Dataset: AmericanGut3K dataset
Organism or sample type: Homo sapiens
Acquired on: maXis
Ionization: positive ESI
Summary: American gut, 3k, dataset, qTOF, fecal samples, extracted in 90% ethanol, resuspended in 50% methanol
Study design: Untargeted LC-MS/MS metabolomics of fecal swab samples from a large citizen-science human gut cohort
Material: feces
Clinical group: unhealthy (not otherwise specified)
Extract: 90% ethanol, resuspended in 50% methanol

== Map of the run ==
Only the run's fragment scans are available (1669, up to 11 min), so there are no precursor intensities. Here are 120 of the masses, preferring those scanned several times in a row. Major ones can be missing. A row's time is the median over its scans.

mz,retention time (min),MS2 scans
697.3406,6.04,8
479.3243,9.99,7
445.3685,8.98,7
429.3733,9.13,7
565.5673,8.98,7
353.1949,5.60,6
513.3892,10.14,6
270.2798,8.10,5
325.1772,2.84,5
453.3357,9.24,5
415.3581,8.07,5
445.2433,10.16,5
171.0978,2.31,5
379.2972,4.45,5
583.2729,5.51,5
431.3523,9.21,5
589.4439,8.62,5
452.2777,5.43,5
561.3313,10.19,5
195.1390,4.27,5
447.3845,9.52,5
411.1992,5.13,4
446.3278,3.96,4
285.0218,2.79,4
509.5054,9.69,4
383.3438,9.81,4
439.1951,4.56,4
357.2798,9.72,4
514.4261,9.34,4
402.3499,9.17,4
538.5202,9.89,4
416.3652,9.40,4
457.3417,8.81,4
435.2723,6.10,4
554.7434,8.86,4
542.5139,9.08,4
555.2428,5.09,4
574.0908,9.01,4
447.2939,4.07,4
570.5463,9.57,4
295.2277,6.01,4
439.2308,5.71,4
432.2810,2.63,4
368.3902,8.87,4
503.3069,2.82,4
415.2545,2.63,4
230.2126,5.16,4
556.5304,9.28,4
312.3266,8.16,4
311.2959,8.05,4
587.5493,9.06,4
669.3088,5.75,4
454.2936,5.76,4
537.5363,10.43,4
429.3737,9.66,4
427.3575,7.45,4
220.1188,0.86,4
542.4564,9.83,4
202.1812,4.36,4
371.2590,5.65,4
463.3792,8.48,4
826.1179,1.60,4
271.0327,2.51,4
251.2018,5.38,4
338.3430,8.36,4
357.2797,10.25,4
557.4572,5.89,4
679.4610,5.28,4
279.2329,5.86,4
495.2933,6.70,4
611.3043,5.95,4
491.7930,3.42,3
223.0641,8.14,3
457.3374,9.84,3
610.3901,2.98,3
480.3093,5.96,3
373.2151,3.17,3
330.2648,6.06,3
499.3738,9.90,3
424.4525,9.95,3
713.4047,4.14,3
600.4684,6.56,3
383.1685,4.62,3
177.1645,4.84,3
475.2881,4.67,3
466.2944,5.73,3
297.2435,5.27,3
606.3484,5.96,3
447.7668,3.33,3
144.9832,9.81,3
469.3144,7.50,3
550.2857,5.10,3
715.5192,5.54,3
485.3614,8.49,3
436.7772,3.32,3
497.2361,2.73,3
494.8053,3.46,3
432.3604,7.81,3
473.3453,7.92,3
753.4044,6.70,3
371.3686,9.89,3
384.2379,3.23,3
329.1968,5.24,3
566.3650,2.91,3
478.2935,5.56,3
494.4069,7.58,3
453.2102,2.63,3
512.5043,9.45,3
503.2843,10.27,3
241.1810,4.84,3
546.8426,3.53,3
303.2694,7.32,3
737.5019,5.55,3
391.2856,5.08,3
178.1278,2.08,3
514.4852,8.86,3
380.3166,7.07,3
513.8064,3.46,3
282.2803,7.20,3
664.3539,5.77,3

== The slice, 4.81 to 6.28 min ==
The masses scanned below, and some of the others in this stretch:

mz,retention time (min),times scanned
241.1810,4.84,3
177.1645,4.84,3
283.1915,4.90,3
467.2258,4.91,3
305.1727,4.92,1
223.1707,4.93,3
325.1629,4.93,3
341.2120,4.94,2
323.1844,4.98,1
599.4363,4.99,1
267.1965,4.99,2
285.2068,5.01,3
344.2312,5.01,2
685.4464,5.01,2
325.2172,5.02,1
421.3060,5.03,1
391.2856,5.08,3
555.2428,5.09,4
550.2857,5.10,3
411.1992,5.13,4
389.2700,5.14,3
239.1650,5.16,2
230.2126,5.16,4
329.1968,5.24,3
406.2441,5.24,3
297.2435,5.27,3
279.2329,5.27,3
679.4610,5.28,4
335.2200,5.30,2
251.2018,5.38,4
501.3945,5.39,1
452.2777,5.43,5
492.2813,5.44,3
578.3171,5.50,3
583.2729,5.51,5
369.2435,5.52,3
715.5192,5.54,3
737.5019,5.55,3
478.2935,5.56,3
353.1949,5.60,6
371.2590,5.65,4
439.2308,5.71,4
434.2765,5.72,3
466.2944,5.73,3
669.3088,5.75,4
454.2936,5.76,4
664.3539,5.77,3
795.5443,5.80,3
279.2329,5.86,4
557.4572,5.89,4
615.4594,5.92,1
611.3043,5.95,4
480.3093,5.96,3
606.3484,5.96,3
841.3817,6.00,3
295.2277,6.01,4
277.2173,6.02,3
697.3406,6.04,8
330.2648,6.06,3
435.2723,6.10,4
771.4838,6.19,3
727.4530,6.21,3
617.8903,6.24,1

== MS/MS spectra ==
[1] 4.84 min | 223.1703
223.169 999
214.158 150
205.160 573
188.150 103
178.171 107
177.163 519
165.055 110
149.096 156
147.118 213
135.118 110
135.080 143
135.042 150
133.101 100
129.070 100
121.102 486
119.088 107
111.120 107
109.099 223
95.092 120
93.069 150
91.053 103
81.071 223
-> The ion is C14H23O2+.

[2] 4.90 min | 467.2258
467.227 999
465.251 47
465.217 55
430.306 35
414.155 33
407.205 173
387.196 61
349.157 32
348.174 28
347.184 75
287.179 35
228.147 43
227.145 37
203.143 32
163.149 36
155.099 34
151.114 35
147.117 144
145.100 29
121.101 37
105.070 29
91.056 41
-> Best ion formula, uncertain: C22H36NaO9+.

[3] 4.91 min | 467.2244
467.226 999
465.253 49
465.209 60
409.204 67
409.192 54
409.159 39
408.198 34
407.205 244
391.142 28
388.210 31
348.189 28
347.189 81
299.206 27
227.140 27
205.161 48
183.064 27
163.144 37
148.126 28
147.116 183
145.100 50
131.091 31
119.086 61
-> Best ion formula, uncertain: C22H36NaO9+. A better scan would help confirm this.

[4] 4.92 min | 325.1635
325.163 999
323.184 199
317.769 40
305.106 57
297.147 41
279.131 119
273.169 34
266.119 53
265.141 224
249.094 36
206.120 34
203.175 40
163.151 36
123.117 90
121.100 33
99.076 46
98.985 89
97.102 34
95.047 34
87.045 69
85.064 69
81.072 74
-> Best ion formula, uncertain: C15H26NaO6+.

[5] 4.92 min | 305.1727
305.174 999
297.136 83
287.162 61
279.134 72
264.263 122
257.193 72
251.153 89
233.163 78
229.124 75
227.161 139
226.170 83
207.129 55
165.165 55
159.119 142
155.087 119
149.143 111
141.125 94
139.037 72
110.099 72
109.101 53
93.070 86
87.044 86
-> Best ion formula, uncertain: C16H26NaO4+. This ion alone may not settle the call.

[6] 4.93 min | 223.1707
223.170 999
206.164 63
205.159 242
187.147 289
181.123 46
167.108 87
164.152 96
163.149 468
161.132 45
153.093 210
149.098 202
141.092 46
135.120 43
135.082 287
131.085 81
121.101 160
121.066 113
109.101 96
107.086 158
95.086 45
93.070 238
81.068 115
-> The ion is C14H23O2+. A better scan would help confirm this.

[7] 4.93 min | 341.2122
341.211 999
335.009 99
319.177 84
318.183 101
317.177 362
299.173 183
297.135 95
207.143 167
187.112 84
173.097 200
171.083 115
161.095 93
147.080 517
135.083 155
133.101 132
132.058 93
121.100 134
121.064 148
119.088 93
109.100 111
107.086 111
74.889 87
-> The ion is C22H29O3+.

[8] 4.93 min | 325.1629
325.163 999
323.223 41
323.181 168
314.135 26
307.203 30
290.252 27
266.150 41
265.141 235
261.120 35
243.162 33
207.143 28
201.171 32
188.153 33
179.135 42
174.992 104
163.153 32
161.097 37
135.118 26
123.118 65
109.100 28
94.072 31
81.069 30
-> Best ion formula, uncertain: C15H26NaO6+.

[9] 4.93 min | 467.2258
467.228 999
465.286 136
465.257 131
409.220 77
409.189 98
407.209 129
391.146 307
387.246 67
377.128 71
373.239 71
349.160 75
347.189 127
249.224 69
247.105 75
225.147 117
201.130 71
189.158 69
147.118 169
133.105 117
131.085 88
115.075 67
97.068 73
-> Best ion formula, uncertain: C22H36NaO9+. A better scan would help confirm this.

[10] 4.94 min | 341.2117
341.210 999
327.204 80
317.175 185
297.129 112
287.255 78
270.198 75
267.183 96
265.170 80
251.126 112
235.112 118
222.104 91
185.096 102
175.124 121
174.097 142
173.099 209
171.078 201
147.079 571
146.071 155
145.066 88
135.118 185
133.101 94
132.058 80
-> Best ion formula, uncertain: C22H29O3+. Much of the strong signal is not assigned to this ion.

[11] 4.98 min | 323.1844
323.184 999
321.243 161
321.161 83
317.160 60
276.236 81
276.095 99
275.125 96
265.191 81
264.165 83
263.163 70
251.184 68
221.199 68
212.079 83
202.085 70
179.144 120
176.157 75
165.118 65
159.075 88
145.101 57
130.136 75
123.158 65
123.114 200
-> Best ion formula, uncertain: C16H28NaO5+. A better scan would help confirm this.

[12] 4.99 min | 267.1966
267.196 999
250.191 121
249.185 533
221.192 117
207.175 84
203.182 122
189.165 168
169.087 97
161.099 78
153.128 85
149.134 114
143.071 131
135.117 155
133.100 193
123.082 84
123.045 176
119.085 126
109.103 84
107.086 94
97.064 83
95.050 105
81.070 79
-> The ion is C16H27O3+. Confidence 0.99.
Peaks:
- 267.196 C16H27O3+ (precursor)
- 249.185 C16H25O2+ (loss of H2O)
- 221.192 C15H25O+ (loss of CH2O2)
- 207.175 C14H23O+ (loss of C2H4O2)
- 189.165 C14H21+ (loss of C2H6O3)
- 169.087 C9H13O3+ (loss of C7H14)
- 153.128 C10H17O+ (loss of C6H10O2)
- 149.134 C11H17+ (loss of C5H10O3)
- 143.071 C7H11O3+ (loss of C9H16)
- 135.117 C10H15+ (loss of C6H12O3)
- 123.082 C8H11O+ (loss of C8H16O2)
- 123.045 C7H7O2+ (loss of C9H20O)
- 107.086 C8H11+ (loss of C8H16O3)
- 97.064 C6H9O+ (loss of C10H18O2)
- 95.050 C6H7O+ (loss of C10H20O2)
- 81.070 C6H9+ (loss of C10H18O3)

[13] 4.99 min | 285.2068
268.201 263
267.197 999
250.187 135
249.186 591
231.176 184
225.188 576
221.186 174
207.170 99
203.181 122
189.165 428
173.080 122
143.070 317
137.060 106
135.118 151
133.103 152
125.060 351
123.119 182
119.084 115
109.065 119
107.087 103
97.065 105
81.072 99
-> The ion is C16H29O4+. Confidence 1.00.
Peaks:
- 267.197 C16H27O3+ (loss of H2O)
- 249.186 C16H25O2+ (loss of 2 H2O)
- 231.176 C16H23O+ (loss of 3 H2O)
- 203.181 C15H23+
- 189.165 C14H21+
- 173.080 C8H13O4+ (loss of C8H16)
- 143.070 C7H11O3+ (loss of C9H18O)
- 137.060 C8H9O2+
- 135.118 C10H15+ (loss of C6H14O4)
- 125.060 C7H9O2+ (loss of C9H20O2)
- 109.065 C7H9O+ (loss of C9H20O3)
- 97.065 C6H9O+ (loss of C10H20O3)

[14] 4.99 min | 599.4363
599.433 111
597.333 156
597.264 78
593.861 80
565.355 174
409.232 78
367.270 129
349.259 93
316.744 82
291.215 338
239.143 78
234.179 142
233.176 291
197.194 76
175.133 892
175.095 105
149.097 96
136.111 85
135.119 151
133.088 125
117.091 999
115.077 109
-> Tentatively PPG (10), CC(O)COC(C)COC(C)COC(C)COC(C)COC(C)COC(C)COC(C)COC(C)COC(C)CO (C30H62O11, [M+H]+). Confidence 0.60. Class: Organooxygen compounds.
Candidates for C30H62O11 [M+H]+, with the chance of each:
- PPG (10), CC(O)COC(C)COC(C)COC(C)COC(C)COC(C)COC(C)COC(C)COC(C)COC(C)CO: 0.60
- CC(O)COC(C)COC(C)COC(C)COC(C)COCC(C)OCC(C)OCC(C)OCC(C)OCC(C)O: 0.14
- none of these: 0.26
Peaks:
- 599.433 C30H63O11+ (precursor)
- 367.270 C18H39O7+
- 349.259 C18H37O6+
- 239.143 C17H19O+
- 233.176 C12H25O4+
- 175.133 C9H19O3+
- 149.097 C10H13O+
- 117.091 C6H13O2+

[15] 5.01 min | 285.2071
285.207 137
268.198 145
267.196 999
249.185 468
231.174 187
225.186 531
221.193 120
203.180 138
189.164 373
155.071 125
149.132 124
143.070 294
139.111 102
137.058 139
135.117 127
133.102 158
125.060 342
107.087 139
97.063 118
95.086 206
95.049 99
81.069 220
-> The ion is C16H29O4+. Confidence 1.00.
Peaks:
- 285.207 C16H29O4+ (precursor)
- 267.196 C16H27O3+ (loss of H2O)
- 249.185 C16H25O2+ (loss of 2 H2O)
- 231.174 C16H23O+ (loss of 3 H2O)
- 225.186 C14H25O2+ (loss of C2H4O2)
- 203.180 C15H23+
- 189.164 C14H21+
- 155.071 C8H11O3+ (loss of C8H18O)
- 149.132 C11H17+ (loss of C5H12O4)
- 143.070 C7H11O3+ (loss of C9H18O)
- 135.117 C10H15+ (loss of C6H14O4)
- 125.060 C7H9O2+ (loss of C9H20O2)
- 95.086 C7H11+ (loss of C9H18O4)
- 95.049 C6H7O+ (loss of C10H22O3)
- 81.069 C6H9+

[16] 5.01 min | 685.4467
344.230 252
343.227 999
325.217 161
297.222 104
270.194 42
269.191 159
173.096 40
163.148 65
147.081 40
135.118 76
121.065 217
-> The ion is C44H61O6+. Confidence 0.93. Class: Steroids and steroid derivatives.
Peaks:
- 343.227 C22H31O3+
- 325.217 C22H29O2+
- 297.222 C21H29O+
- 269.191 C19H25O+
- 173.096 C12H13O+
- 163.148 C12H19+
- 147.081 C10H11O+
- 135.118 C10H15+
- 121.065 C8H9O+

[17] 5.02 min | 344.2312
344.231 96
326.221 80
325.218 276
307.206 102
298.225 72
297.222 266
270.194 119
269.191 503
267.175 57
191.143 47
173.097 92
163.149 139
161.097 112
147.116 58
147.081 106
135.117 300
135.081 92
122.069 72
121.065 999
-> By mass alone: 163.149 C12H19+, 147.116 C11H15+, 135.117 C10H15+, 135.081 C9H11O+, 121.065 C8H9O+. No confident formula. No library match.

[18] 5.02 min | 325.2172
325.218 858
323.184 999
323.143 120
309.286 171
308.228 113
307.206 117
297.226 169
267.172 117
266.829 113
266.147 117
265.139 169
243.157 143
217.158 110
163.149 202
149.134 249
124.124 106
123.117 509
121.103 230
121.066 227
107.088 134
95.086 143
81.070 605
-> Best ion formula, uncertain: C22H29O2+.

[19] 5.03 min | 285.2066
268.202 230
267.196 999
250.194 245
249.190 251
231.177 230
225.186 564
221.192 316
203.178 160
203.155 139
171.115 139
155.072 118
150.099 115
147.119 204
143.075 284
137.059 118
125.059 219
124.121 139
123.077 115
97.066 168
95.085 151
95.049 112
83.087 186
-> The ion is C16H29O4+.

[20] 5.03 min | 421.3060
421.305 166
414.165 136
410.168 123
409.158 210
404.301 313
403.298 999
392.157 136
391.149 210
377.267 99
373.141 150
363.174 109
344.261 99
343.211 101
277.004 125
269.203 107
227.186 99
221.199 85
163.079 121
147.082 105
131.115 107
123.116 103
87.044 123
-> Best ion formula, uncertain: C24H41N2O4+. A better scan would help confirm this.

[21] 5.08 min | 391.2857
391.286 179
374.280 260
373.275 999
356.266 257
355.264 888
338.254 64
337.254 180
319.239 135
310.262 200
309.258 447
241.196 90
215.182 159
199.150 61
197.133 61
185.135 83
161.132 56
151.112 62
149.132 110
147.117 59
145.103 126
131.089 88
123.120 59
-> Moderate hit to 12-Ketolithocholic acid, OC1CCC2(C)C(CCC3C2CC(=O)C2(C)C(C(C)CCC(=O)O)CCC32)C1; C24H38O4 as [M+H]+. The formula is firmer than the structure. Compound class: Steroids and steroid derivatives.
Peaks:
- 391.286 C24H39O4+ (precursor)
- 373.275 C24H37O3+ (loss of H2O)
- 355.264 C24H35O2+ (loss of 2 H2O)
- 337.254 C24H33O+ (loss of 3 H2O)
- 309.258 C23H33+
- 161.132 C12H17+
- 149.132 C11H17+

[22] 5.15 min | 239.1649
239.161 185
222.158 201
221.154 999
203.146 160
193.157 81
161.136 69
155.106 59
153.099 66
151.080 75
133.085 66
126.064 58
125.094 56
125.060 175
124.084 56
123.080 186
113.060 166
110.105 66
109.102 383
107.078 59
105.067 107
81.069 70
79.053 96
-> The ion is C14H23O3+. Confidence 0.99.
Peaks:
- 221.154 C14H21O2+ (loss of H2O)
- 155.106 C9H15O2+ (loss of C5H8O)
- 125.060 C7H9O2+ (loss of C7H14O)
- 123.080 C8H11O+ (loss of C6H12O2)
- 113.060 C6H9O2+ (loss of C8H14O)
- 109.102 C8H13+ (loss of C6H10O3)

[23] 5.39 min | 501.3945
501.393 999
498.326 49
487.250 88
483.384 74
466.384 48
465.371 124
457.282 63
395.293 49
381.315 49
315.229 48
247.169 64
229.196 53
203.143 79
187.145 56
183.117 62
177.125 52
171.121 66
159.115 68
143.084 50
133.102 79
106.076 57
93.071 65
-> Best ion formula, uncertain: C32H53O4+.

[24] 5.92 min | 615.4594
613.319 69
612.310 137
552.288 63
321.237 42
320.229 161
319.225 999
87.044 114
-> Best ion formula, uncertain: C36H64NaO6+. A better scan would help confirm this. Confidence 0.69.
Peaks:
- 319.225 C18H32NaO3+
- 87.044 C4H7O2+

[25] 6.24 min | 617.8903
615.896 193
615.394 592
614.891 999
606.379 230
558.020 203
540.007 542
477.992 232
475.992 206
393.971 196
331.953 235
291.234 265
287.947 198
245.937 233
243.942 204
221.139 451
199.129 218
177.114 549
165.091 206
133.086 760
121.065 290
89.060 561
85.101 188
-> By mass alone: 133.086 C6H13O3+, 121.065 C8H9O+, 89.060 C4H9O2+, 85.101 C6H13+. No confident formula. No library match.

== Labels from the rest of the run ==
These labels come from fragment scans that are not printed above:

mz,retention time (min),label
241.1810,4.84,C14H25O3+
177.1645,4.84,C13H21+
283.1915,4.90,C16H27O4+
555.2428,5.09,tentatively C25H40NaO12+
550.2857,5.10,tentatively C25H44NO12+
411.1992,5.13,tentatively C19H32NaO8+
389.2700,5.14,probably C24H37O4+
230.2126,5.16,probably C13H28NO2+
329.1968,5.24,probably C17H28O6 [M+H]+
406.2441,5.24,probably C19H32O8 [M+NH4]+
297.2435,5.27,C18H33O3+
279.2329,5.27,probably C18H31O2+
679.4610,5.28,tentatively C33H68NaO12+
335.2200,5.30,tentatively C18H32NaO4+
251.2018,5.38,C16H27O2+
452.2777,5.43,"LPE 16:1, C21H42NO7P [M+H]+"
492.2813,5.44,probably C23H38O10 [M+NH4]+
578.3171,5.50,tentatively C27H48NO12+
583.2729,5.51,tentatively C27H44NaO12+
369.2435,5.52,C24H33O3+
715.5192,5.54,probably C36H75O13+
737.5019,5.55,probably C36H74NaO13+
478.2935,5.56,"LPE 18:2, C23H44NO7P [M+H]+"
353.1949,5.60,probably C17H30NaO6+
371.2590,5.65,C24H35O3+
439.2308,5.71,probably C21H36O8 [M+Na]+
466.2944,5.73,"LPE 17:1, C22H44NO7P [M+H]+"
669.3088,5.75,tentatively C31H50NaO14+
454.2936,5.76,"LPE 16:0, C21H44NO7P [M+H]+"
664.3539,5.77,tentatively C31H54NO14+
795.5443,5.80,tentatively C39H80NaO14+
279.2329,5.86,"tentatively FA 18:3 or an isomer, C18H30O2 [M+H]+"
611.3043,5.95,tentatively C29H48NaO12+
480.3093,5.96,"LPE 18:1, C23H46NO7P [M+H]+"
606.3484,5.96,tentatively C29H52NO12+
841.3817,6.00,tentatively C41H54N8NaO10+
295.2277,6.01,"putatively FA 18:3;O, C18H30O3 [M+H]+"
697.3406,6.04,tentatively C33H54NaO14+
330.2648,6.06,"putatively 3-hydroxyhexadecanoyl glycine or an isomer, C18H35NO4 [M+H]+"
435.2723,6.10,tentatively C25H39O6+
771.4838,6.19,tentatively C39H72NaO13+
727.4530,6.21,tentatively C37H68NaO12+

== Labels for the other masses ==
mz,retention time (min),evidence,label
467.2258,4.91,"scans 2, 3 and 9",tentatively C22H36NaO9+
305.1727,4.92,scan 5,tentatively C16H26NaO4+
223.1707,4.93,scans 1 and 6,probably C14H23O2+
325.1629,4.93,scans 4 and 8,tentatively C15H26NaO6+
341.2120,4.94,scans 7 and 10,probably C22H29O3+
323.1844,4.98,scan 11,tentatively C16H28NaO5+
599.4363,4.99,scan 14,"tentatively PPG (10), C30H62O11 [M+H]+, usually a lab contaminant"
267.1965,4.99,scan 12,C16H27O3+
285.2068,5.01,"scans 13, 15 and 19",C16H29O4+
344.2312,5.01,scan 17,unassigned
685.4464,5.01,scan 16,C44H61O6+
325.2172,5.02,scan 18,tentatively C22H29O2+
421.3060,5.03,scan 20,tentatively C24H41N2O4+
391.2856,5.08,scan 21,"tentatively 12-Ketolithocholic acid or an isomer, C24H38O4 [M+H]+"
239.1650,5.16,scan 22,C14H23O3+
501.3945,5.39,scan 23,tentatively C32H53O4+
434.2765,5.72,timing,probably [M+NH4]+ of the molecule that gives 439.2308 (C21H36O8)
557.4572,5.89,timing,probably [2M+H]+ of the molecule that gives 279.2329 (tentatively FA 18:3 or an isomer)
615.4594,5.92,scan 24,tentatively C36H64NaO6+
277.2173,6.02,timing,probably [M+H-H2O]+ of the molecule that gives 295.2277 (putatively FA 18:3;O)
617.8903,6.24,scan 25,unassigned

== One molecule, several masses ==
- At 5.71 min, 2 masses probably come from one molecule, C21H36O8: 439.2308 [M+Na]+ and 434.2765 [M+NH4]+.
- At 5.86 min, 2 masses probably come from one molecule, tentatively FA 18:3 or an isomer (C18H30O2): 279.2329 [M+H]+ and 557.4572 [2M+H]+.
- At 6.01 min, 2 masses probably come from one molecule, putatively FA 18:3;O (C18H30O3): 295.2277 [M+H]+ and 277.2173 [M+H-H2O]+.